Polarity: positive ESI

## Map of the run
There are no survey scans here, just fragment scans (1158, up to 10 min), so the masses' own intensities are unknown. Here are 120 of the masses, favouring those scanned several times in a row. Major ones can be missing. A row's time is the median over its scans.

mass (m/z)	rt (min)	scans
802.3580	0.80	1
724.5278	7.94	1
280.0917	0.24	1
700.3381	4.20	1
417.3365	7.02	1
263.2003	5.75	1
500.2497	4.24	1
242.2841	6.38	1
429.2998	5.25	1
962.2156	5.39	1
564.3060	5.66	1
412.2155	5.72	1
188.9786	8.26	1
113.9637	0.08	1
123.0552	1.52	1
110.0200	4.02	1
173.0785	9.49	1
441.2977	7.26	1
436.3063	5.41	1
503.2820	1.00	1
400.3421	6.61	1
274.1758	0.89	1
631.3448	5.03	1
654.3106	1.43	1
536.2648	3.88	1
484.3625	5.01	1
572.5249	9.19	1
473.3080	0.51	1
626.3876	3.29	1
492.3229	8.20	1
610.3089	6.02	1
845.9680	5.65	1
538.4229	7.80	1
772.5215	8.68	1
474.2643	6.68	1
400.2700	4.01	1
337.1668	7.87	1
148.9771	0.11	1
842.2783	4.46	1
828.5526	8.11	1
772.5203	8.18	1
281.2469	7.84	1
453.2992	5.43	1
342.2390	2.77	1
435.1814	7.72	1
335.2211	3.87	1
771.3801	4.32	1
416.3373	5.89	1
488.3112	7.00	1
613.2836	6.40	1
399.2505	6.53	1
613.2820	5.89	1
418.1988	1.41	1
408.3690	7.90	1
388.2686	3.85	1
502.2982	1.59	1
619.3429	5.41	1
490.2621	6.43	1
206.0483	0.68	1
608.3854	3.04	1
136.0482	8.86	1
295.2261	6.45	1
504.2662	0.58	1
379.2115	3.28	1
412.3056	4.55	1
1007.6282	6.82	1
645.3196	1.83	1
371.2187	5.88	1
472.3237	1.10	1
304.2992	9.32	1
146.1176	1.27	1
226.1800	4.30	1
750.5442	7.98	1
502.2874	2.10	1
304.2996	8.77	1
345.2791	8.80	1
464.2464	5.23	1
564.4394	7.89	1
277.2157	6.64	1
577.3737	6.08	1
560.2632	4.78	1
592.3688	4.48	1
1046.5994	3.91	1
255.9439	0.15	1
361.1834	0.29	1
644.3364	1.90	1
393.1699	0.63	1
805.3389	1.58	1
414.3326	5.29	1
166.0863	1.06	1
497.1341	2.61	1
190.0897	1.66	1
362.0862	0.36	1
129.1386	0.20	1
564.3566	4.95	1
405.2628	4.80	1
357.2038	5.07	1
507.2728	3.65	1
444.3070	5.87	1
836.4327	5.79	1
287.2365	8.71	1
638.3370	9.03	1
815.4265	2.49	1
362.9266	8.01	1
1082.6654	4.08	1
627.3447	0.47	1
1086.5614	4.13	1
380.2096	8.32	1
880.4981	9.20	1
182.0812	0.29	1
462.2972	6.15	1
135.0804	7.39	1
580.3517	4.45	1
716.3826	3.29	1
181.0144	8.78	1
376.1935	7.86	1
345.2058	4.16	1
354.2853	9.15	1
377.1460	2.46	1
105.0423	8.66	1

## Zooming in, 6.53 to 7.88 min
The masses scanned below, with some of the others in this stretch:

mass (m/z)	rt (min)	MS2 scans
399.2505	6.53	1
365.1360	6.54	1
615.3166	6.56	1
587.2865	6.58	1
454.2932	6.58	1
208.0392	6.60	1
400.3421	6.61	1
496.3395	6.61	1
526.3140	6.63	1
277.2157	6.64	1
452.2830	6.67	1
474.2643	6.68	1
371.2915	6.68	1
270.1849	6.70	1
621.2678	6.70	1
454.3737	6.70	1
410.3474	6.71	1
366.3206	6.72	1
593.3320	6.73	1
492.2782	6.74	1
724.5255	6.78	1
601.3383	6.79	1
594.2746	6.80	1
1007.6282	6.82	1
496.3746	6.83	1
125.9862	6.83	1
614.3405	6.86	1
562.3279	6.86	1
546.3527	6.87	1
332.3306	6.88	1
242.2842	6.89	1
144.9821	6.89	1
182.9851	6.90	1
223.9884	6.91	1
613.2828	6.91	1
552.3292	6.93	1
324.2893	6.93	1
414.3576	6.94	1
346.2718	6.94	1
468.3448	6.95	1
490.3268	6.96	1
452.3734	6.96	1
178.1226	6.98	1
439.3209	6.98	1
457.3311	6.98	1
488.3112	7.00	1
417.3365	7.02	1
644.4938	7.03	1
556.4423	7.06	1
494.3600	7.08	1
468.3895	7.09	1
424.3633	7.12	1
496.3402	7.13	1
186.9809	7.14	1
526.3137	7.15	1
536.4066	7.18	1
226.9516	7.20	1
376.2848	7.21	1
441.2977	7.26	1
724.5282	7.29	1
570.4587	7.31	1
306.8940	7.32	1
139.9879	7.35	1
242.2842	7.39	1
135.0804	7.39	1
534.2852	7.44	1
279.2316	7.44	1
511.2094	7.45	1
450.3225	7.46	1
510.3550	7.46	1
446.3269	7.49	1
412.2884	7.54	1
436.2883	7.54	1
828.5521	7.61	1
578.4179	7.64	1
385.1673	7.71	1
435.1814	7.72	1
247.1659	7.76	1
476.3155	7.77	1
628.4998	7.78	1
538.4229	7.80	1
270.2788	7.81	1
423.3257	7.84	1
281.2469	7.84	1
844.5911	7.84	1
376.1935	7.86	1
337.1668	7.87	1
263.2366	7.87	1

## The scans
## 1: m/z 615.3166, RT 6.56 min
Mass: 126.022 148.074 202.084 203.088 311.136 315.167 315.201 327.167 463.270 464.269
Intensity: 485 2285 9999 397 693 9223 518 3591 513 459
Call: C33H44N4NaO6+; most likely C33H44N4O6 as [M+Na]+. No structure assigned. Likely class: Tetrapyrroles and derivatives.
Peak formulas, by exact mass: 148.074 C7H11NNaO+; 202.084 C10H13NNaO2+; 315.201 C12H28N4NaO4+
Ranked candidates for C33H44N4O6 [M+Na]+: C=CC1=C(C)C(Cc2[nH]c(CC3=C(CCC(=O)O)C(C)C(=CC4NC(=O)C(C)C4CC)N3)c(CCC(=O)O)c2C)NC1=O, p=0.14; not listed, p=0.86

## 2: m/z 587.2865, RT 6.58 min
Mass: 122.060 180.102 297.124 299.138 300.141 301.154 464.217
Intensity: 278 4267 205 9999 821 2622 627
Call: C33H39N4O6+; most likely C33H38N4O6 as [M+H]+. No structure assigned. Likely class: Tetrapyrroles and derivatives.
Peak formulas, by exact mass: 180.102 C10H14NO2+; 299.138 C17H19N2O3+; 301.154 C17H21N2O3+; 464.217 C26H30N3O5+ (C7H9NO lost)
Ranked candidates for C33H38N4O6 [M+H]+: C=CC1=C(C)C(=Cc2[nH]c(Cc3[nH]c(CC4NC(=O)C(C)=C4C=C)c(C)c3CCC(=O)O)c(CCC(=O)O)c2C)NC1=O, p=0.44; not listed, p=0.56

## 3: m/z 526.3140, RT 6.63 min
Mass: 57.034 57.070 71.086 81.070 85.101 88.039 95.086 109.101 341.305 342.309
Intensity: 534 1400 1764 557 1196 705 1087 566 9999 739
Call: Ion formula C24H49NO9P+; adduct and structure open. Likely class: Glycerophospholipids.
Peak formulas, by exact mass: 57.034 C3H5O+; 57.070 C4H9+; 71.086 C5H11+; 81.070 C6H9+; 85.101 C6H13+; 88.039 C3H6NO2+; 95.086 C7H11+; 109.101 C8H13+; 341.305 C21H41O3+ (C3H8NO6P lost)

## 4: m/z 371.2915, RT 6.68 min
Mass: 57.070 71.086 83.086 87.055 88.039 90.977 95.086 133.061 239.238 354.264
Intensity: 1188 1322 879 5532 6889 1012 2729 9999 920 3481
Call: [M+H]+ of C20H38N2O4; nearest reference CCCCCCCCCCCCCCCC(=O)NC(CC(N)=O)C(=O)O, or a close isomer. The spectrum does not place double bonds or branches.
Peak formulas, by exact mass: 57.070 C4H9+; 71.086 C5H11+; 83.086 C6H11+; 87.055 C3H7N2O+; 88.039 C3H6NO2+; 95.086 C7H11+; 133.061 C4H9N2O3+

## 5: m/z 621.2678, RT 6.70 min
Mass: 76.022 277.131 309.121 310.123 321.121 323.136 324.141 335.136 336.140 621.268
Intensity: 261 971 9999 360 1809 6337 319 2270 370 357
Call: C34H38N4NaO6+; most likely C34H38N4O6 as [M+Na]+. No structure assigned. Likely class: Tetrapyrroles and derivatives.
Peak formulas, by exact mass: 277.131 C16H18N2NaO+; 321.121 C17H18N2NaO3+; 621.268 precursor

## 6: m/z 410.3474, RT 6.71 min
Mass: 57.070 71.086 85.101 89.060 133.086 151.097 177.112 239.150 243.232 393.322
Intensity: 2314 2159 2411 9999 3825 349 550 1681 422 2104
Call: C21H48NO6+; most likely C21H44O6 as [M+NH4]+. No structure assigned. Likely class: Organooxygen compounds.
Peak formulas, by exact mass: 57.070 C4H9+; 71.086 C5H11+; 85.101 C6H13+; 239.150 C10H23O6+ (C11H25N lost); 393.322 C21H45O6+ (NH3 lost)
Ranked candidates for C21H44O6 [M+NH4]+: 2-[2-[2-[2-(2-undecoxyethoxy)ethoxy]ethoxy]ethoxy]ethanol, CCCCCCCCCCCOCCOCCOCCOCCOCCO, p=0.56; CC(C)CCCCCCCCOCCOCCOCCOCCOCCO, p=0.06; CCCCCCCC(C)CCOCCOCCOCCOCCOCCO, p=0.05; CCC(C)CCCCCCCOCCOCCOCCOCCOCCO, p=0.05; not listed, p=0.28

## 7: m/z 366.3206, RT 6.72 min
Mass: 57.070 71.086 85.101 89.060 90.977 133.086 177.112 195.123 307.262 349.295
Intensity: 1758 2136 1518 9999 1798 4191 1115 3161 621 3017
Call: Tentatively 2-[2-[2-(2-undecoxyethoxy)ethoxy]ethoxy]ethanol, CCCCCCCCCCCOCCOCCOCCOCCO or a related isomer (C19H40O5, [M+NH4]+). Likely class: Organooxygen compounds.
Peak formulas, by exact mass: 57.070 C4H9+; 71.086 C5H11+; 85.101 C6H13+; 195.123 C8H19O5+ (C11H25N lost); 349.295 C19H41O5+ (NH3 lost)
Ranked candidates for C19H40O5 [M+NH4]+: 2-[2-[2-(2-undecoxyethoxy)ethoxy]ethoxy]ethanol, CCCCCCCCCCCOCCOCCOCCOCCO, p=0.46; 2-[2-[2-[2-(9-methyldecoxy)ethoxy]ethoxy]ethoxy]ethanol, CC(C)CCCCCCCCOCCOCCOCCOCCO, p=0.04; not listed, p=0.50

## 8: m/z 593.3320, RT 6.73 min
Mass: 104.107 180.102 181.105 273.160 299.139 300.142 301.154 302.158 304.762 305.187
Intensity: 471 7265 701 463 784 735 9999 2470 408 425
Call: Ion formula C33H45N4O6+; adduct and structure open. Likely class: Tetrapyrroles and derivatives.
Peak formulas, by exact mass: 104.107 C5H14NO+; 180.102 C10H14NO2+; 273.160 C16H21N2O2+; 299.139 C17H19N2O3+; 301.154 C17H21N2O3+; 305.187 C17H25N2O3+

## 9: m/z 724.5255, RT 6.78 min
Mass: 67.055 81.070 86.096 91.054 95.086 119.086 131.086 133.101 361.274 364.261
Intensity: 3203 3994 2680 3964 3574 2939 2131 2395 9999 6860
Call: Ion formula C41H75NO7P+; adduct and structure open. Likely class: Glycerophospholipids.
Peak formulas, by exact mass: 67.055 C5H7+; 81.070 C6H9+; 86.096 C5H12N+; 91.054 C7H7+; 95.086 C7H11+; 119.086 C9H11+; 131.086 C10H11+; 133.101 C10H13+; 361.274 C23H37O3+; 364.261 C18H39NO4P+

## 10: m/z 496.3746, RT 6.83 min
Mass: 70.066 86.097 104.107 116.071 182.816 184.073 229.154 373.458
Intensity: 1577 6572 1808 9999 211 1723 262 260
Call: Ion formula probably C27H50N3O5+.
Peak formulas, by exact mass: 70.066 C4H8N+; 86.097 C5H12N+; 104.107 C5H14NO+; 116.071 C5H10NO2+

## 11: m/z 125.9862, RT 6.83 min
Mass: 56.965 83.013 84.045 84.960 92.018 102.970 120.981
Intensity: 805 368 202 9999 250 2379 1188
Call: Reads as calcium adduct ion (CaC3H4NO2+).

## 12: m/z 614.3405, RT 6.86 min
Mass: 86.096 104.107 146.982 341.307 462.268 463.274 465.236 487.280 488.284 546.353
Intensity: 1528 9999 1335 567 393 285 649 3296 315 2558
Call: Low-mass fragments fit 104.107 C5H14NO+, 86.096 C5H12N+.

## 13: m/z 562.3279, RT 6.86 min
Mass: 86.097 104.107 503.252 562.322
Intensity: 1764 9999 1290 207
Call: Tentatively the lipid LPC 18:0 (C26H54NO7P, [M+K]+).
Peak formulas, by exact mass: 86.097 C5H12N+; 104.107 C5H14NO+; 503.252 C23H45KO7P+ (C3H9N lost); 562.322 precursor

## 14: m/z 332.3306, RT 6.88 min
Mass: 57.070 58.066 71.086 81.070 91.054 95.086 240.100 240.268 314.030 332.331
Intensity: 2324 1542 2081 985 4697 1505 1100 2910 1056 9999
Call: [M]+ of C23H42N; probably Benzyl-dimethyl-tetradecylammonium, CCCCCCCCCCCCCC[N+](C)(C)Cc1ccccc1 or a near isomer. Likely class: Benzene and substituted derivatives.
Peak formulas, by exact mass: 57.070 C4H9+; 58.066 C3H8N+; 71.086 C5H11+; 81.070 C6H9+; 91.054 C7H7+; 95.086 C7H11+; 240.268 C16H34N+ (C7H8 lost); 332.331 precursor

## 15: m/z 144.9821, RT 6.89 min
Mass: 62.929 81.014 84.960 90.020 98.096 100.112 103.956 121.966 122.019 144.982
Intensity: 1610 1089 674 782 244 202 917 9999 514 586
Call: Likely inorganic or metal-containing ion.

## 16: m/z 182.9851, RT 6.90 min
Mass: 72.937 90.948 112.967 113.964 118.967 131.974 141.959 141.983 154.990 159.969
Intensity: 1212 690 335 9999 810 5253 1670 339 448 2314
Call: Likely inorganic or metal-containing ion.

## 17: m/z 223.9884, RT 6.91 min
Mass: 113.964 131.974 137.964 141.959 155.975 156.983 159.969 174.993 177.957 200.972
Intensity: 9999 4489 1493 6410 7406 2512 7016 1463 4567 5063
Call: Likely inorganic or metal-containing ion.

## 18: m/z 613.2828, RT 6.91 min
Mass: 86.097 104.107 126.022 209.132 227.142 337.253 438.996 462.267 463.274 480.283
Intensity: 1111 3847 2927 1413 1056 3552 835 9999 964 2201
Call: Tentatively 3-Sulfocholyltaurine, CC(CCC(=O)NCCS(=O)(=O)O)C1CCC2C3C(O)CC4CC(OS(=O)(=O)O)CCC4(C)C3CC(O)C12C or a related isomer (C26H45NO10S2, [M+NH4]+). Likely class: Steroids and steroid derivatives. This scan alone may not settle the call.
Peak formulas, by exact mass: 86.097 C5H12N+; 104.107 C5H14NO+; 126.022 C2H8NO3S+; 227.142 C16H19O+; 463.274 C23H43O7S+ (C3H6N2O3S lost)
Ranked candidates for C26H45NO10S2 [M+NH4]+: 3-Sulfocholyltaurine, CC(CCC(=O)NCCS(=O)(=O)O)C1CCC2C3C(O)CC4CC(OS(=O)(=O)O)CCC4(C)C3CC(O)C12C, p=0.22; CC(CCC(=O)NCCS(=O)(=O)O)C1CCC2C3C(OS(=O)(=O)O)CC4CC(O)CCC4(C)C3CC(O)C12C, p=0.11; not listed, p=0.67

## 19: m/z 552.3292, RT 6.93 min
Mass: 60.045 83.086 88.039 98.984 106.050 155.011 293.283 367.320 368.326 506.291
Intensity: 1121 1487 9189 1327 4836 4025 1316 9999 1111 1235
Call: Tentatively the lipid LPS 20:1 (C26H50NO9P, [M+H]+).
Peak formulas, by exact mass: 60.045 C2H6NO+; 83.086 C6H11+; 88.039 C3H6NO2+; 98.984 H4O4P+; 106.050 C3H8NO3+; 155.011 C3H8O5P+; 293.283 C20H37O+; 367.320 C23H43O3+ (C3H8NO6P lost)

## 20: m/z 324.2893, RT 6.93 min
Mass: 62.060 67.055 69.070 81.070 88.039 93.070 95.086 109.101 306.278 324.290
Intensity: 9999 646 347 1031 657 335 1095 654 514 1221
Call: Lipid NAE 18:2 (C20H37NO2, [M+H]+); chains and positions are not fixed.
Peak formulas, by exact mass: 62.060 C2H8NO+; 67.055 C5H7+; 81.070 C6H9+; 88.039 C3H6NO2+; 95.086 C7H11+; 109.101 C8H13+; 324.290 precursor

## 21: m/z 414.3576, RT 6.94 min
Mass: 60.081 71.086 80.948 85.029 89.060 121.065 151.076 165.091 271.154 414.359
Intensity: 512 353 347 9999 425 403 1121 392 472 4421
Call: Ion formula C24H48NO4+; adduct and structure open. Likely class: Fatty Acyls.
Peak formulas, by exact mass: 60.081 C3H10N+; 85.029 C4H5O2+; 121.065 C8H9O+; 151.076 C9H11O2+; 414.359 precursor

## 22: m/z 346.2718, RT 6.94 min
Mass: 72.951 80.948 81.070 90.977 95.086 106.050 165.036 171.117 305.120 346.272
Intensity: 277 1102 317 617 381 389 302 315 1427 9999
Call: Comes out with scan 20, and the two masses fit one molecule, C20H37NO2, as [M+H]+ there and [M+Na]+ here. That would make the ion C20H37NNaO2+.

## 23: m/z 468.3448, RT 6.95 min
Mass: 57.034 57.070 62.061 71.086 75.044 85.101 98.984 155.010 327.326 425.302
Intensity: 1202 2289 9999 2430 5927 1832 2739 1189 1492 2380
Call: Probably LPE O-18:0, C23H50NO6P, as [M+H]+.
Peak formulas, by exact mass: 57.034 C3H5O+; 57.070 C4H9+; 62.061 C2H8NO+; 71.086 C5H11+; 75.044 C3H7O2+; 85.101 C6H13+; 98.984 H4O4P+; 155.010 C3H8O5P+; 327.326 C21H43O2+ (C2H8NO4P lost); 425.302 C21H46O6P+ (C2H5N lost)

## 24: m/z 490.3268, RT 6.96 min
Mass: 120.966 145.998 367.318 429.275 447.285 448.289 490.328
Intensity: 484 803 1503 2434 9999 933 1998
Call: Appears at about the same time as scan 23, and together they fit one molecule, C23H50NO6P, as [M+H]+ there and [M+Na]+ here. Probably LPE O-18:0, C23H50NO6P, as [M+Na]+.
Peak formulas, by exact mass: 145.998 C2H6NNaO3P+; 367.318 C21H44NaO3+ (C2H6NO3P lost); 429.275 C21H43NaO5P+ (C2H7NO lost); 447.285 C21H45NaO6P+ (C2H5N lost); 490.328 precursor

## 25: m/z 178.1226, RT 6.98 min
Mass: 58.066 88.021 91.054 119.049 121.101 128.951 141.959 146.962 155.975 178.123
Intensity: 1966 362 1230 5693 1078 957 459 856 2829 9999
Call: C11H16NO+; most likely C11H16NO as [M]+. No structure assigned.
Peak formulas, by exact mass: 58.066 C3H8N+ (C8H8O lost); 91.054 C7H7+ (C4H9NO lost); 119.049 C8H7O+ (C3H9N lost); 121.101 C9H13+ (C2H3NO lost); 178.123 precursor
Ranked candidates for C11H16NO [M]+: (2-formylphenyl)methyl-trimethylazanium, C[N+](C)(C)Cc1ccccc1C=O, p=0.21; trimethyl(phenacyl)azanium, C[N+](C)(C)CC(=O)c1ccccc1, p=0.14; (3-formylphenyl)methyl-trimethylazanium, C[N+](C)(C)Cc1cccc(C=O)c1, p=0.12; (4-formylphenyl)methyl-trimethylazanium, C[N+](C)(C)Cc1ccc(C=O)cc1, p=0.10; not listed, p=0.43

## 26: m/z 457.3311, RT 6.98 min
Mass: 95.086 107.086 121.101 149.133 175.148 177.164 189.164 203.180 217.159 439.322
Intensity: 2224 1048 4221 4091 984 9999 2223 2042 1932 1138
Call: Ion formula C29H45O4+; adduct and structure open.
Peak formulas, by exact mass: 95.086 C7H11+; 107.086 C8H11+; 121.101 C9H13+; 149.133 C11H17+; 175.148 C13H19+; 177.164 C13H21+; 189.164 C14H21+; 203.180 C15H23+; 217.159 C15H21O+; 439.322 C29H43O3+ (H2O lost)

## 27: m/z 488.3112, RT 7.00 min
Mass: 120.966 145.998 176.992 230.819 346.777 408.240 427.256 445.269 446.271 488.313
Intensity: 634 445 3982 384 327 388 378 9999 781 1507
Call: Probably LPE O-18:1, C23H48NO6P, as [M+Na]+.
Peak formulas, by exact mass: 145.998 C2H6NNaO3P+; 176.992 C3H7NaO5P+; 445.269 C21H43NaO6P+ (C2H5N lost); 488.313 precursor

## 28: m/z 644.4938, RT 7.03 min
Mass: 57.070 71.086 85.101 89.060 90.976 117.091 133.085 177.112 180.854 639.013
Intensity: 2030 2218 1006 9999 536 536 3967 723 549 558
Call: C32H70NO11+; most likely C32H66O11 as [M+NH4]+. No structure assigned. Likely class: Organooxygen compounds.
Peak formulas, by exact mass: 57.070 C4H9+; 71.086 C5H11+; 85.101 C6H13+; 89.060 C4H9O2+; 117.091 C6H13O2+; 133.085 C6H13O3+; 177.112 C8H17O4+
Ranked candidates for C32H66O11 [M+NH4]+: CCCCCCCCCCCCOCCOCCOCCOCCOCCOCCOCCOCCOCCOCCO, p=0.53; not listed, p=0.47

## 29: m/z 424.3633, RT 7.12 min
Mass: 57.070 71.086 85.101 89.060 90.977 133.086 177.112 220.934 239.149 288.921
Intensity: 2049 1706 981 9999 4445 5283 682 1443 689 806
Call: Tentatively Laureth-5, CCCCCCCCCCCCOCCOCCOCCOCCOCCO or a related isomer (C22H46O6, [M+NH4]+). Likely class: Organooxygen compounds.
Peak formulas, by exact mass: 57.070 C4H9+; 71.086 C5H11+; 85.101 C6H13+; 239.149 C10H23O6+ (C12H27N lost)

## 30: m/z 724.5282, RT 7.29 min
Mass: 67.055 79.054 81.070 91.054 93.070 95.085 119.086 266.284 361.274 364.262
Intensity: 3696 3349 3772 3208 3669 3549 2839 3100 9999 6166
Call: Ion formula C41H75NO7P+; adduct and structure open. Likely class: Glycerophospholipids.
Peak formulas, by exact mass: 67.055 C5H7+; 79.054 C6H7+; 81.070 C6H9+; 91.054 C7H7+; 93.070 C7H9+; 95.085 C7H11+; 119.086 C9H11+; 266.284 C18H36N+; 361.274 C23H37O3+

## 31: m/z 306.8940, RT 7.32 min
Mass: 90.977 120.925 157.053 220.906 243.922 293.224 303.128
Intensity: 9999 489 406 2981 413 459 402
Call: Likely inorganic or metal-containing ion.

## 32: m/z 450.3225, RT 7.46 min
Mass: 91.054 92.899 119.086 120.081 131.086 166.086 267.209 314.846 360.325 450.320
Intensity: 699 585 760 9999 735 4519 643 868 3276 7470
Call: Ion formula probably C26H44NO5+. This scan alone may not settle the call.
Peak formulas, by exact mass: 91.054 C7H7+; 119.086 C9H11+; 120.081 C8H10N+; 131.086 C10H11+; 166.086 C9H12NO2+; 360.325 C24H42NO+ (C2H2O4 lost); 450.320 precursor

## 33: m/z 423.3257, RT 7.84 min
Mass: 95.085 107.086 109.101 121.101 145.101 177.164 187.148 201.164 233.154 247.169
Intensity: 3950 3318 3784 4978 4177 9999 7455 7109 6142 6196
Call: Low-mass fragments fit 145.101 C11H13+, 121.101 C9H13+, 109.101 C8H13+, 107.086 C8H11+, 95.085 C7H11+.

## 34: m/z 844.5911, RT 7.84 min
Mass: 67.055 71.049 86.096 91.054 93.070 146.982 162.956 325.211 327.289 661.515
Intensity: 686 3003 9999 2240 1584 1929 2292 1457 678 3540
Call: Low-mass fragments fit 93.070 C7H9+, 91.054 C7H7+, 86.096 C5H12N+, 71.049 C4H7O+, 67.055 C5H7+.

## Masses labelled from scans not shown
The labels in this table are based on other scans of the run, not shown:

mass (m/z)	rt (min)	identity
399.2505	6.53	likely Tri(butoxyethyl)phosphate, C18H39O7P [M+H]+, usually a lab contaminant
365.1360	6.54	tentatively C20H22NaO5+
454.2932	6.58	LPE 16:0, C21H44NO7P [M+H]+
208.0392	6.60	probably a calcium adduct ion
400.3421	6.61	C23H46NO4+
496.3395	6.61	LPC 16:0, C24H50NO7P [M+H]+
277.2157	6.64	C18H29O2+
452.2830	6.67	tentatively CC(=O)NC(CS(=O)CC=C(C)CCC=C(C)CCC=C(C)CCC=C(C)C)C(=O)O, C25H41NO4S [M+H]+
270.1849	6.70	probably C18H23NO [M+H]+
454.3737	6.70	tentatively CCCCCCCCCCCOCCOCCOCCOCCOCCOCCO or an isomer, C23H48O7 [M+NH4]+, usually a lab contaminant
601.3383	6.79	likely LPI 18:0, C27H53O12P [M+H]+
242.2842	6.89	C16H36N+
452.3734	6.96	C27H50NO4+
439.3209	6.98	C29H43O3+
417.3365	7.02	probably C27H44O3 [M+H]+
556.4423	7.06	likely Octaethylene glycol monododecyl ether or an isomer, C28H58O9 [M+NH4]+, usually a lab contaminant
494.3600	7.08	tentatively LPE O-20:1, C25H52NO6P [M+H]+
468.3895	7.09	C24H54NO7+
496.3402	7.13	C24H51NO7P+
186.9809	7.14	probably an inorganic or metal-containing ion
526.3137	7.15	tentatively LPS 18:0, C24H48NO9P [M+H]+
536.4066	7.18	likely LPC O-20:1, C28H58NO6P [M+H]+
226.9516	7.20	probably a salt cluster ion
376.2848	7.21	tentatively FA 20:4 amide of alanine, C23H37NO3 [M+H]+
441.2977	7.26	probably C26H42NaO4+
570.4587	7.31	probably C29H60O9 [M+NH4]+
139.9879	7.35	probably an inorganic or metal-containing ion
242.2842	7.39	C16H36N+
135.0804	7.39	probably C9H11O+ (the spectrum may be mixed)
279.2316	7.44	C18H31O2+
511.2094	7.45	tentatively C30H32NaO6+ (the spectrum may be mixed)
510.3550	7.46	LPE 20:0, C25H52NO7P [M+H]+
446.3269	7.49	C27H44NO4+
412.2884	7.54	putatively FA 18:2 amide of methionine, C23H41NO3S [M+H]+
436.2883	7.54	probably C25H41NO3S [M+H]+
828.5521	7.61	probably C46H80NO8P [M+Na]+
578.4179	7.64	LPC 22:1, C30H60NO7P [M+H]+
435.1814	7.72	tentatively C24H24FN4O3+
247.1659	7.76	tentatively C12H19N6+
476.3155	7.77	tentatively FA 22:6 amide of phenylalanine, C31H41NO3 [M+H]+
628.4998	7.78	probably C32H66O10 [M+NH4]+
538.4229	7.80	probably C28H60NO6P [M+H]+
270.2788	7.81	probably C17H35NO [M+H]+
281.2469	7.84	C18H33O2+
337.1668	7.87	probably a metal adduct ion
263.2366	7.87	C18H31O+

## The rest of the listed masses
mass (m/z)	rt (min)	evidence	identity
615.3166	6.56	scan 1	probably C33H44N4O6 [M+Na]+
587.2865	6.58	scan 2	probably C33H38N4O6 [M+H]+
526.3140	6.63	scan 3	C24H49NO9P+
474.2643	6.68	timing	probably [M+Na]+ of the molecule that gives 452.2830 (C25H41NO4S)
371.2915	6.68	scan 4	tentatively CCCCCCCCCCCCCCCC(=O)NC(CC(N)=O)C(=O)O or an isomer, C20H38N2O4 [M+H]+
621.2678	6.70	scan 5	probably C34H38N4O6 [M+Na]+
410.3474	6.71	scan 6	probably C21H44O6 [M+NH4]+
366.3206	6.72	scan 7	tentatively 2-[2-[2-(2-undecoxyethoxy)ethoxy]ethoxy]ethanol or an isomer, C19H40O5 [M+NH4]+, usually a lab contaminant
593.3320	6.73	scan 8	C33H45N4O6+
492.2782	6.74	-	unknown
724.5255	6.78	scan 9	C41H75NO7P+
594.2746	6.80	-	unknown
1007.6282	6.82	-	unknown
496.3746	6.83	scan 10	tentatively C27H50N3O5+
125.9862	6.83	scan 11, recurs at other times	probably a calcium adduct ion (perhaps background, or a peak's tail)
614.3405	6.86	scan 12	unknown
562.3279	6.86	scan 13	tentatively LPC 18:0, C26H54NO7P [M+K]+
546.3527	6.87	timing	probably [M+Na]+ of the molecule that gives 562.3279 (tentatively LPC 18:0)
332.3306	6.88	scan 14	likely Benzyl-dimethyl-tetradecylammonium or an isomer, C23H42N [M]+, usually a lab contaminant
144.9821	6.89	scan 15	probably an inorganic or metal-containing ion
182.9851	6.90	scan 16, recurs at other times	probably an inorganic or metal-containing ion (perhaps background, or a peak's tail)
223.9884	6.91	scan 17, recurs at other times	probably an inorganic or metal-containing ion (perhaps background, or a peak's tail)
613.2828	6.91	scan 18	tentatively 3-Sulfocholyltaurine or an isomer, C26H45NO10S2 [M+NH4]+
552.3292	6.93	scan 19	tentatively LPS 20:1, C26H50NO9P [M+H]+
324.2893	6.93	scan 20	NAE 18:2, C20H37NO2 [M+H]+
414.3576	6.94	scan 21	C24H48NO4+
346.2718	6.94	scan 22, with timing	probably [M+Na]+ of the molecule that gives 324.2893 (NAE 18:2)
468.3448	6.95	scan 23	likely LPE O-18:0, C23H50NO6P [M+H]+
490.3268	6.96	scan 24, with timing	probably [M+Na]+ of the molecule that gives 468.3448 (likely LPE O-18:0)
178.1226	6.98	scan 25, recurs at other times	probably C11H16NO [M]+ (perhaps background, or a peak's tail)
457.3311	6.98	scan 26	C29H45O4+
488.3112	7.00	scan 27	likely LPE O-18:1, C23H48NO6P [M+Na]+
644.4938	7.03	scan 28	probably C32H66O11 [M+NH4]+
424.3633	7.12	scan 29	tentatively Laureth-5 or an isomer, C22H46O6 [M+NH4]+, usually a lab contaminant
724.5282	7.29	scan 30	C41H75NO7P+
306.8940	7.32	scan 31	probably an inorganic or metal-containing ion
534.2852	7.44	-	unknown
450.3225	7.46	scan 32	tentatively C26H44NO5+
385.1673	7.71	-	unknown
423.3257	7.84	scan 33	unknown
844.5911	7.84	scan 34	unknown
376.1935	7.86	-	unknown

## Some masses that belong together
- At 6.67 min, 2 masses probably come from one molecule, tentatively CC(=O)NC(CS(=O)CC=C(C)CCC=C(C)CCC=C(C)CCC=C(C)C)C(=O)O (C25H41NO4S): 452.2830 [M+H]+ and 474.2643 [M+Na]+.
- At 6.86 min, 2 masses probably come from one molecule, tentatively LPC 18:0 (C26H54NO7P): 562.3279 [M+K]+ and 546.3527 [M+Na]+.
- At 6.93 min, 2 masses probably come from one molecule, NAE 18:2 (C20H37NO2): 324.2893 [M+H]+ and 346.2718 [M+Na]+.
- At 6.95 min, 2 masses probably come from one molecule, likely LPE O-18:0 (C23H50NO6P): 468.3448 [M+H]+ and 490.3268 [M+Na]+.